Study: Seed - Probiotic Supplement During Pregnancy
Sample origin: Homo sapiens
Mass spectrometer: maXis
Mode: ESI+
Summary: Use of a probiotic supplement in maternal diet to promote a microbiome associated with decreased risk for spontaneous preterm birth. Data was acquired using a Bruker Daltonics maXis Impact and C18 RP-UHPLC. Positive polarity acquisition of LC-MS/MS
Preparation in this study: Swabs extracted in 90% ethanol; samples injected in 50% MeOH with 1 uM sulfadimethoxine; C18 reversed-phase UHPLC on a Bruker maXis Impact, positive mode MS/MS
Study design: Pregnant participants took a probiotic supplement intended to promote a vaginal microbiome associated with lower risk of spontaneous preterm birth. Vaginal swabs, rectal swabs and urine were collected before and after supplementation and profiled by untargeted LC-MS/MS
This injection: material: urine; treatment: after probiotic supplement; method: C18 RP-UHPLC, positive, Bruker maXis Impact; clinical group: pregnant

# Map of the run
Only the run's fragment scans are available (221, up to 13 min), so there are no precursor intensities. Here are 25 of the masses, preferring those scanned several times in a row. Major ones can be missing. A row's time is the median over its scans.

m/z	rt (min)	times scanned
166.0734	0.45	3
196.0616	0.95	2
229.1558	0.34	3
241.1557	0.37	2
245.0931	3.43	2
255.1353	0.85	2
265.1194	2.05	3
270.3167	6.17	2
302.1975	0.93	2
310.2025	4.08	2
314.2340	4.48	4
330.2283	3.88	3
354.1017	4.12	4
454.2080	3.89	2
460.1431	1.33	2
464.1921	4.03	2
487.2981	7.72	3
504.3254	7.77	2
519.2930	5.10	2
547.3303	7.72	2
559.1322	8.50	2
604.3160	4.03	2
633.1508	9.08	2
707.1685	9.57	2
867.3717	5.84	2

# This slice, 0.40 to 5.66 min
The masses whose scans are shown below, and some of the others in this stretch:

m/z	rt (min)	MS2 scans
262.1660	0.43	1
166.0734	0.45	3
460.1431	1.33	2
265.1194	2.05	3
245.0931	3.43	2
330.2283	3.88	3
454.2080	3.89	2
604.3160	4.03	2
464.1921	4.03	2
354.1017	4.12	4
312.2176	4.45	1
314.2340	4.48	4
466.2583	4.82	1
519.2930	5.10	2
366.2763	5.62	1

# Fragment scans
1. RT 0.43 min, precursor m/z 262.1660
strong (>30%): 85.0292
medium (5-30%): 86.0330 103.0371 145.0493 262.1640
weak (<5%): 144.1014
The ion is C12H24NO5+. Class: Fatty Acyls. A better scan would help confirm this.
Peak assignments:
  85.0292: C4H5O2+
  262.1640: C12H24NO5+ precursor

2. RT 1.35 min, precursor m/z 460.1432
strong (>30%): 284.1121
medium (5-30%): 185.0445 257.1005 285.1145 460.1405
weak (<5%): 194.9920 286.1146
Best ion formula, uncertain: C17H27NNaO12+. Another ion of the same compound would help confirm this.
Peak assignments:
  257.1005: C10H18NaO6+
  284.1121: C11H19NNaO6+
  460.1405: C17H27NNaO12+ precursor

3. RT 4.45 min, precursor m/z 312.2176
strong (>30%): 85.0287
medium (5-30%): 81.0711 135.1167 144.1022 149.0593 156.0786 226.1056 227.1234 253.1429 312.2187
The ion is C17H30NO4+. Class: Fatty Acyls.
Peak assignments:
  81.0711: C6H9+
  85.0287: C4H5O2+
  144.1022: C7H14NO2+
  312.2187: C17H30NO4+ precursor

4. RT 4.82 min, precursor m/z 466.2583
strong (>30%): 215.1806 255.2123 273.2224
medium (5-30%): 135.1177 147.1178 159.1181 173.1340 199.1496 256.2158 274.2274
Best ion formula, uncertain: C26H37NNaO5+. Another ion of the same compound would help confirm this.
Peak assignments:
  135.1177: C10H15+
  147.1178: C11H15+
  159.1181: C12H15+
  173.1340: C13H17+
  199.1496: C15H19+
  215.1806: C16H23+
  255.2123: C19H27+
  273.2224: C19H29O+

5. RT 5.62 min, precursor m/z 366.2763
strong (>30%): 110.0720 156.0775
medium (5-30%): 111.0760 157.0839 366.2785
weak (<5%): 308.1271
Likely formula C20H35N3O3 ([M+H]+, ion C20H36N3O3+).
Peak assignments:
  110.0720: C5H8N3+
  156.0775: C6H10N3O2+
  366.2785: C20H36N3O3+ precursor

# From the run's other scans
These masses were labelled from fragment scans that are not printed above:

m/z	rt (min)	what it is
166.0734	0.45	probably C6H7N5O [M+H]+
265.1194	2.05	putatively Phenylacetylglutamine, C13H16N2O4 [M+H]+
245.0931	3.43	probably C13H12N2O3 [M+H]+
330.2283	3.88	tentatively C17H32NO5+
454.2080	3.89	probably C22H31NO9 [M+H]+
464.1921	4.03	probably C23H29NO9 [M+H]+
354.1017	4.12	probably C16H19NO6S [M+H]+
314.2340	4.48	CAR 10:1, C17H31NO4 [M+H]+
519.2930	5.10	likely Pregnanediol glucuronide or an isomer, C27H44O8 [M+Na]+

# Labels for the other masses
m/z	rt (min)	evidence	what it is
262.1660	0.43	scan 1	probably C12H24NO5+
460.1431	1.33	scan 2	tentatively C17H27NNaO12+
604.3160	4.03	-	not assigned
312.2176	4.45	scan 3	C17H30NO4+
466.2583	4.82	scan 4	tentatively C26H37NNaO5+
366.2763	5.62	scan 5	probably C20H35N3O3 [M+H]+